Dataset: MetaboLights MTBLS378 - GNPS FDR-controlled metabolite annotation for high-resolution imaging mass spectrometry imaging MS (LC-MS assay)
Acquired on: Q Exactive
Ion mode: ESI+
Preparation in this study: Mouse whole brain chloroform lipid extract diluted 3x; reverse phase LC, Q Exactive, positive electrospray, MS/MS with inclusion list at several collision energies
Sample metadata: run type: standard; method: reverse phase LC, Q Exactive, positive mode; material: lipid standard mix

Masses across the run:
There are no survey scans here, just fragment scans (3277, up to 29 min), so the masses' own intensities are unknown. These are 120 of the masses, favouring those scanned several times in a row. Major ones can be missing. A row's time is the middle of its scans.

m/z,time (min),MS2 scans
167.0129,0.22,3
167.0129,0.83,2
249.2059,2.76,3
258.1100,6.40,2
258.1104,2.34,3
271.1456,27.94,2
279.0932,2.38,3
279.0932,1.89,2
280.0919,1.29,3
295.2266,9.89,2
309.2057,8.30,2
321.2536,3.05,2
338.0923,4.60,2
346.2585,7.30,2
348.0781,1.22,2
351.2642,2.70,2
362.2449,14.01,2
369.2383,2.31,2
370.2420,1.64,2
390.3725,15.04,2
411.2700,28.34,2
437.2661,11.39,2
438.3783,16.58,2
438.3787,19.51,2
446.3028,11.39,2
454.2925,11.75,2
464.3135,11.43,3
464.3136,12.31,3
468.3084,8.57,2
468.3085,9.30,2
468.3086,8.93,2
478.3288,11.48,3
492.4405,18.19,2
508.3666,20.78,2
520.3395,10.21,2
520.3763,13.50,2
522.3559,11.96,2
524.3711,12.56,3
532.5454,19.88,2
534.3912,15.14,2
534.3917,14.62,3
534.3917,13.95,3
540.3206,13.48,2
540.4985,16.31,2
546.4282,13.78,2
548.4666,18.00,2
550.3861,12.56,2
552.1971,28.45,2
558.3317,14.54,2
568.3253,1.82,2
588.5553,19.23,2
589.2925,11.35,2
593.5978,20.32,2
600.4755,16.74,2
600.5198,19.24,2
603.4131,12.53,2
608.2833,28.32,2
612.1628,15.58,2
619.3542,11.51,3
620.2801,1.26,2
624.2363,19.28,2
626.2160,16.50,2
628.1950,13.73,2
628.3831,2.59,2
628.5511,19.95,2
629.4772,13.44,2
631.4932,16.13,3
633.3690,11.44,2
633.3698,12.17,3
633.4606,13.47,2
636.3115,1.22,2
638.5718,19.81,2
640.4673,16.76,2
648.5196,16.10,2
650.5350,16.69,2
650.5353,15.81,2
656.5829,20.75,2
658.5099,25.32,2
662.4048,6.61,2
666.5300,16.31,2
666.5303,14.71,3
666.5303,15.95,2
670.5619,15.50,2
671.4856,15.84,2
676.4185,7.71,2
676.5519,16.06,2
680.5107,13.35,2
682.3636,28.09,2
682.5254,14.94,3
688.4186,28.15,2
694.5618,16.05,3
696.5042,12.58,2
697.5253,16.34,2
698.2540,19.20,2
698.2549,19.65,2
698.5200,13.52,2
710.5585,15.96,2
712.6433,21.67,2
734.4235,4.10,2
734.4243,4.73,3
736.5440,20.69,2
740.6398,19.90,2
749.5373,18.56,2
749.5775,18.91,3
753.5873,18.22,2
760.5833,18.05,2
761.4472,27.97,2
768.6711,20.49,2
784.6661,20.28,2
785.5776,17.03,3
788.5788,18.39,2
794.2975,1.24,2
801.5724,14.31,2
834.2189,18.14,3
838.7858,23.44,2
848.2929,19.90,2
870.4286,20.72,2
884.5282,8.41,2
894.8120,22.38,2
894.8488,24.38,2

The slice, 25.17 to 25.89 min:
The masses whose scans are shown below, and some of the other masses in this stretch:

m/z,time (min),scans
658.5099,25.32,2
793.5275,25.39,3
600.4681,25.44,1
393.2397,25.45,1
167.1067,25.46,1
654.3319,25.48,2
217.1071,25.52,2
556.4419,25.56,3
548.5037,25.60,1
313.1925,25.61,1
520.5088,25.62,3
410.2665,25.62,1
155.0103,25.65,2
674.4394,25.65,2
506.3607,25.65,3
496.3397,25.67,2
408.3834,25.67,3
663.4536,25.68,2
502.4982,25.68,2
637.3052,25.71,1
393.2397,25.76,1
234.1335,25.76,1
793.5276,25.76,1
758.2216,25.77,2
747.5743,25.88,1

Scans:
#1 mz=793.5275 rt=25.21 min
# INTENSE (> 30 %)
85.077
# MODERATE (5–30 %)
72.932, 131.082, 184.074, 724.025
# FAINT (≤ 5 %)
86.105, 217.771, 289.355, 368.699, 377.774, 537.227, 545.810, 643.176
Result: Small ions: 131.082 C5H11N2O2+, 85.077 C4H9N2+.

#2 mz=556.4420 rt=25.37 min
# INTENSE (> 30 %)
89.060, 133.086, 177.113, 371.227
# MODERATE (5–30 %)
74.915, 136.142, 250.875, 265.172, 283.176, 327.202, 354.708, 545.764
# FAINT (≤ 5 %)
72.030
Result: [M+NH4]+ of C28H58O9; probably Octaethylene glycol monododecyl ether, CCCCCCCCCCCCOCCOCCOCCOCCOCCOCCOCCOCCO or a near isomer.
Peak formulas, by exact mass: 89.060 = C4H9O2+; 133.086 = C6H13O3+; 177.113 = C8H17O4+; 283.176 = C12H27O7+; 327.202 = C14H31O8+; 371.227 = C16H35O9+ (loss of C12H27N)

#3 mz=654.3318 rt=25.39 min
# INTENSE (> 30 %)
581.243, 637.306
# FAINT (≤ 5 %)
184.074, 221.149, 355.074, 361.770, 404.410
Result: Tentatively CC(C)(C)c1ccc(OP2(=O)OCC3(CO2)COP(=O)(Oc2ccc(C(C)(C)C)cc2C(C)(C)C)OC3)c(C(C)(C)C)c1 (C33H50O8P2, [M+NH4]+). A better scan would help confirm this.
Peak formulas, by exact mass: 581.243 = C29H43O8P2+ (loss of C4H11N); 637.306 = C33H51O8P2+ (loss of NH3)
Chance of each structure for C33H50O8P2 [M+NH4]+: CC(C)(C)c1ccc(OP2(=O)OCC3(CO2)COP(=O)(Oc2ccc(C(C)(C)C)cc2C(C)(C)C)OC3)c(C(C)(C)C)c1 (58%); not listed (42%)

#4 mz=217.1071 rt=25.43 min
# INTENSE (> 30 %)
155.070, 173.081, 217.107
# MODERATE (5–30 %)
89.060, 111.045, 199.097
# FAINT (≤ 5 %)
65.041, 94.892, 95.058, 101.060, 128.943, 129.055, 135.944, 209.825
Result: The ion is C10H17O5+. A better scan would help confirm this.
Peak formulas, by exact mass: 89.060 = C4H9O2+ (loss of C6H8O3); 101.060 = C5H9O2+ (loss of C5H8O3); 111.045 = C6H7O2+ (loss of C4H10O3); 129.055 = C6H9O3+ (loss of C4H8O2); 155.070 = C8H11O3+ (loss of C2H6O2); 173.081 = C8H13O4+ (loss of C2H4O); 199.097 = C10H15O4+ (loss of H2O); 217.107 = precursor

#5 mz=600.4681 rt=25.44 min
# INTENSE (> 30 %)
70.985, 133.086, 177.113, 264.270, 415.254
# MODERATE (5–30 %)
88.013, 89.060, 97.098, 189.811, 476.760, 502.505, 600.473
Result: Tentative composition C30H66NO10+.
Peak formulas, by exact mass: 89.060 = C4H9O2+; 133.086 = C6H13O3+; 177.113 = C8H17O4+; 264.270 = C18H34N+; 415.254 = C18H39O10+ (loss of C12H27N); 600.473 = precursor

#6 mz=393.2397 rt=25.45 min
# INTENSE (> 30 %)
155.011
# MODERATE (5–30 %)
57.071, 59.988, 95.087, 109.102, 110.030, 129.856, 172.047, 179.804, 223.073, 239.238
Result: Tentative composition C19H38O6P+.
Peak formulas, by exact mass: 57.071 = C4H9+; 95.087 = C7H11+; 109.102 = C8H13+; 155.011 = C3H8O5P+; 223.073 = C8H16O5P+ (loss of C11H22O); 239.238 = C16H31O+ (loss of C3H7O5P)

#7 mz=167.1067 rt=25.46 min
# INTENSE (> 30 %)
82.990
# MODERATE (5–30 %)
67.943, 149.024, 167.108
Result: Tentative composition C10H15O2+. Much of the strong signal is not assigned to this ion.

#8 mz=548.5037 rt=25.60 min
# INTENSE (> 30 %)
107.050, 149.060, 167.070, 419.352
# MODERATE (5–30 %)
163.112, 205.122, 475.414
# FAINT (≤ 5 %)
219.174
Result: [M+NH4]+ of C35H62O3; probably Irganox 1076, CCCCCCCCCCCCCCCCCCOC(=O)CCc1cc(C(C)(C)C)c(O)c(C(C)(C)C)c1 or a near isomer.
Peak formulas, by exact mass: 107.050 = C7H7O+; 149.060 = C9H9O2+; 163.112 = C11H15O+; 167.070 = C9H11O3+; 205.122 = C13H17O2+; 419.352 = C27H47O3+ (loss of C8H19N); 475.414 = C31H55O3+ (loss of C4H11N)

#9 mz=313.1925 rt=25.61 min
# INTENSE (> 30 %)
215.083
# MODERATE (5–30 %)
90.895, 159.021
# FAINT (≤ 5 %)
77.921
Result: Tentative composition C17H30O3P+. A better scan would help confirm this.
Peak formulas, by exact mass: 159.021 = C6H8O3P+ (loss of C11H22); 215.083 = C10H16O3P+ (loss of C7H14)

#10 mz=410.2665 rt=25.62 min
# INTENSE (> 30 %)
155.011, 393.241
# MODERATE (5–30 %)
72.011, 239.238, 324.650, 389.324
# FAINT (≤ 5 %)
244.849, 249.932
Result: Candidate ion formulas, none certain: C19H41NO6P+ 0.76; C24H37NNaO3+ 0.09. Assuming C19H41NO6P+: fragment formulas: 393.241 C19H38O6P+, 239.238 C16H31O+, 155.011 C3H8O5P+. Losses from the precursor: NH3 to 393.241.

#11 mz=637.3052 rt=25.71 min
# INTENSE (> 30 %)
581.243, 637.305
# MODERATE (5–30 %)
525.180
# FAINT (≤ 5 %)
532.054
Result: Tentative composition C33H51O8P2+. Another ion of the same compound would help confirm this.
Peak formulas, by exact mass: 525.180 = C25H35O8P2+ (loss of C8H16); 581.243 = C29H43O8P2+ (loss of C4H8); 637.305 = precursor

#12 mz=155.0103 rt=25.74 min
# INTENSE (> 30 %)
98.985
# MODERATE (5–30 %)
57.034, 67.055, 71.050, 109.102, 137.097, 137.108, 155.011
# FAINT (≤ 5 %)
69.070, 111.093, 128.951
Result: The ion is C3H8O5P+. May be an in-source fragment.
Peak formulas, by exact mass: 57.034 = C3H5O+ (loss of H3PO4); 98.985 = H4O4P+ (loss of C3H4O); 155.011 = precursor

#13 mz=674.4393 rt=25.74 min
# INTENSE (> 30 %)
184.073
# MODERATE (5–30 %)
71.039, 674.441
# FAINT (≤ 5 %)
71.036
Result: Tentative composition C35H65NO9P+.

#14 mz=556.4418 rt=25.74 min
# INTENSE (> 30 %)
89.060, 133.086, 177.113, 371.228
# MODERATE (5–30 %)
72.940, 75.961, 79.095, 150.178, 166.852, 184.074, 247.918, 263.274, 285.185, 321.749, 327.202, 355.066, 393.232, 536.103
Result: [M+NH4]+ of C28H58O9; probably Octaethylene glycol monododecyl ether, CCCCCCCCCCCCOCCOCCOCCOCCOCCOCCOCCOCCO or a near isomer.
Peak formulas, by exact mass: 89.060 = C4H9O2+; 133.086 = C6H13O3+; 177.113 = C8H17O4+; 263.274 = C19H35+; 285.185 = C19H25O2+; 327.202 = C14H31O8+; 371.228 = C16H35O9+ (loss of C12H27N)

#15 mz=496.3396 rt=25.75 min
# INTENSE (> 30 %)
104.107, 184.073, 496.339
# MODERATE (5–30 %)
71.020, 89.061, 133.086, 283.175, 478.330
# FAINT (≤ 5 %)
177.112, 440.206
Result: LPC 16:0, C24H50NO7P, [M+H]+; lysophosphatidylcholine by its class-specific fragments.
Peak formulas, by exact mass: 104.107 = C5H14NO+; 478.330 = C24H49NO6P+ (loss of H2O); 496.339 = precursor

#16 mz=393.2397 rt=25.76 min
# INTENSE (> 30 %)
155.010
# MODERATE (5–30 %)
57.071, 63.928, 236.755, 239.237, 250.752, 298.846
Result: Tentative composition C19H38O6P+.
Peak formulas, by exact mass: 57.071 = C4H9+; 155.010 = C3H8O5P+; 239.237 = C16H31O+ (loss of C3H7O5P)
Chance of each structure for C19H37O6P [M+H]+: CPA(16:0/0:0), CCCCCCCCCCCCCCCC(=O)OCC1COP(=O)(O)O1 (43%); not listed (57%)

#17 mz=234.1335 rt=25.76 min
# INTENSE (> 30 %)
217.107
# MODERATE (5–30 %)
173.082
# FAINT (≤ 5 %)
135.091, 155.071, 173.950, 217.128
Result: [M+NH4]+ of C10H16O5: Lactone G (AA-DEG), O=C1CCCCC(=O)OCCOCCO1, or an isomer much like it.
Peak formulas, by exact mass: 173.082 = C8H13O4+ (loss of C2H7NO); 217.107 = C10H17O5+ (loss of NH3)
Chance of each structure for C10H16O5 [M+NH4]+: Lactone G (AA-DEG), O=C1CCCCC(=O)OCCOCCO1 (46%); not listed (54%)

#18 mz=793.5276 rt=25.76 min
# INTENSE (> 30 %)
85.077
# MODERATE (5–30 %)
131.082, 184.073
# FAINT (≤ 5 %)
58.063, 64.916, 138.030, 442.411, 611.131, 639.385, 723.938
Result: Small ions: 131.082 C5H11N2O2+, 85.077 C4H9N2+.

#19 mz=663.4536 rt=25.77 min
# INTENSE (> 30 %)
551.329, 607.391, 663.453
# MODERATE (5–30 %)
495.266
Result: [M+H]+ of C42H63O4P, probably Tris(2,4-di-tert-butylphenyl)phosphate, CC(C)(C)c1ccc(OP(=O)(Oc2ccc(C(C)(C)C)cc2C(C)(C)C)Oc2ccc(C(C)(C)C)cc2C(C)(C)C)c(C(C)(C)C)c1.
Peak formulas, by exact mass: 495.266 = C30H40O4P+ (loss of C12H24); 551.329 = C34H48O4P+ (loss of C8H16); 607.391 = C38H56O4P+ (loss of C4H8); 663.453 = precursor
Chance of each structure for C42H63O4P [M+H]+: Tris(2,4-di-tert-butylphenyl)phosphate, CC(C)(C)c1ccc(OP(=O)(Oc2ccc(C(C)(C)C)cc2C(C)(C)C)Oc2ccc(C(C)(C)C)cc2C(C)(C)C)c(C(C)(C)C)c1 (78%); not listed (22%)

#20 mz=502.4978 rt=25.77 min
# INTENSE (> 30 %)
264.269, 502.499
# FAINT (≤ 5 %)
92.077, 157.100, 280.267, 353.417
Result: The ion is C34H64NO+.
Peak formulas, by exact mass: 264.269 = C18H34N+; 502.499 = precursor

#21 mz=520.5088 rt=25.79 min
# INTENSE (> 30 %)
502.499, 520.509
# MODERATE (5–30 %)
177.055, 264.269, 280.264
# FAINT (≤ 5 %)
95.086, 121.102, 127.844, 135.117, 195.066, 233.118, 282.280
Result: The ion is C34H66NO2+.
Peak formulas, by exact mass: 264.269 = C18H34N+; 280.264 = C18H34NO+; 282.280 = C18H36NO+; 502.499 = C34H64NO+ (loss of H2O); 520.509 = precursor

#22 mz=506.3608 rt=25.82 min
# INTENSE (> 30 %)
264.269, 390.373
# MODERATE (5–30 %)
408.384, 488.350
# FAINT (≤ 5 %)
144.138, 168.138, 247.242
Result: Probably CerP 26:1;O2, C26H52NO6P, as [M+H]+.
Peak formulas, by exact mass: 264.269 = C18H34N+; 408.384 = C26H50NO2+ (loss of H3PO4); 488.350 = C26H51NO5P+ (loss of H2O)

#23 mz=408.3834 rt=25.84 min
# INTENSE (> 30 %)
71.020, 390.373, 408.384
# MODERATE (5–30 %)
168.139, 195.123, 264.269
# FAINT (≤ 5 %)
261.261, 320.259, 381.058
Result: The ion is C26H50NO2+.
Peak formulas, by exact mass: 168.139 = C10H18NO+; 264.269 = C18H34N+ (loss of C8H16O2); 390.373 = C26H48NO+ (loss of H2O); 408.384 = precursor

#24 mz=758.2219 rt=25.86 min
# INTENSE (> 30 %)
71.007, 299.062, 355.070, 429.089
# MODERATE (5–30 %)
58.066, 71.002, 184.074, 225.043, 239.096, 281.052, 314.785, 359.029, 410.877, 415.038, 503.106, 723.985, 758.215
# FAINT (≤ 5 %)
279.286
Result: Likely siloxane background ion.

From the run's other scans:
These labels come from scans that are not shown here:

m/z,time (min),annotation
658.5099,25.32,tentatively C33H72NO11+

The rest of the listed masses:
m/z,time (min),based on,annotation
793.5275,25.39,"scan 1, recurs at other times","unlabelled (perhaps background, or a peak's tail)"
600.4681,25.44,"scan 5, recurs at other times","tentatively C30H66NO10+ (perhaps background, or a peak's tail)"
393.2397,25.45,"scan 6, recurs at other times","tentatively C19H38O6P+ (perhaps background, or a peak's tail)"
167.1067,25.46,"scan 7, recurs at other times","tentatively C10H15O2+ (the spectrum may be mixed) (perhaps background, or a peak's tail)"
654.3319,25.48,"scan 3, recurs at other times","tentatively CC(C)(C)c1ccc(OP2(=O)OCC3(CO2)COP(=O)(Oc2ccc(C(C)(C)C)cc2C(C)(C)C)OC3)c(C(C)(C)C)c1, C33H50O8P2 [M+NH4]+, usually a lab contaminant (perhaps background, or a peak's tail)"
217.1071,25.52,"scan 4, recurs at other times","probably C10H17O5+ (perhaps background, or a peak's tail)"
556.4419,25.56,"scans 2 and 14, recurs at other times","likely Octaethylene glycol monododecyl ether or an isomer, C28H58O9 [M+NH4]+, usually a lab contaminant (perhaps background, or a peak's tail)"
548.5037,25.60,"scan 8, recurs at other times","likely Irganox 1076 or an isomer, C35H62O3 [M+NH4]+, usually a lab contaminant (perhaps background, or a peak's tail)"
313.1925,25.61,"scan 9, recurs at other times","tentatively C17H30O3P+ (perhaps background, or a peak's tail)"
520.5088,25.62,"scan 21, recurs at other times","C34H66NO2+ (perhaps background, or a peak's tail)"
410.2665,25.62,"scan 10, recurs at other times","unlabelled (perhaps background, or a peak's tail)"
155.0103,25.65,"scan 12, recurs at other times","C3H8O5P+ (perhaps background, or a peak's tail)"
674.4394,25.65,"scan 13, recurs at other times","tentatively C35H65NO9P+ (perhaps background, or a peak's tail)"
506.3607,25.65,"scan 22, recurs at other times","likely CerP 26:1;O2, C26H52NO6P [M+H]+, often an added standard (perhaps background, or a peak's tail)"
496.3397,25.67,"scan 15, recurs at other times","LPC 16:0, C24H50NO7P [M+H]+ (perhaps background, or a peak's tail)"
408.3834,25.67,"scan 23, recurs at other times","C26H50NO2+ (perhaps background, or a peak's tail)"
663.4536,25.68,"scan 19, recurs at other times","likely Tris(2,4-di-tert-butylphenyl)phosphate, C42H63O4P [M+H]+, usually a lab contaminant (perhaps background, or a peak's tail)"
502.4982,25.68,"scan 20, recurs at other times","C34H64NO+ (perhaps background, or a peak's tail)"
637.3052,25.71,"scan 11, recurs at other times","tentatively C33H51O8P2+ (perhaps background, or a peak's tail)"
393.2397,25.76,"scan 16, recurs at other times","tentatively C19H38O6P+ (perhaps background, or a peak's tail)"
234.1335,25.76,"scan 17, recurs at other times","Lactone G (AA-DEG) or an isomer, C10H16O5 [M+NH4]+, usually a lab contaminant (perhaps background, or a peak's tail)"
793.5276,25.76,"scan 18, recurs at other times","unlabelled (perhaps background, or a peak's tail)"
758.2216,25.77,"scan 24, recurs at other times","probably a siloxane background ion (perhaps background, or a peak's tail)"
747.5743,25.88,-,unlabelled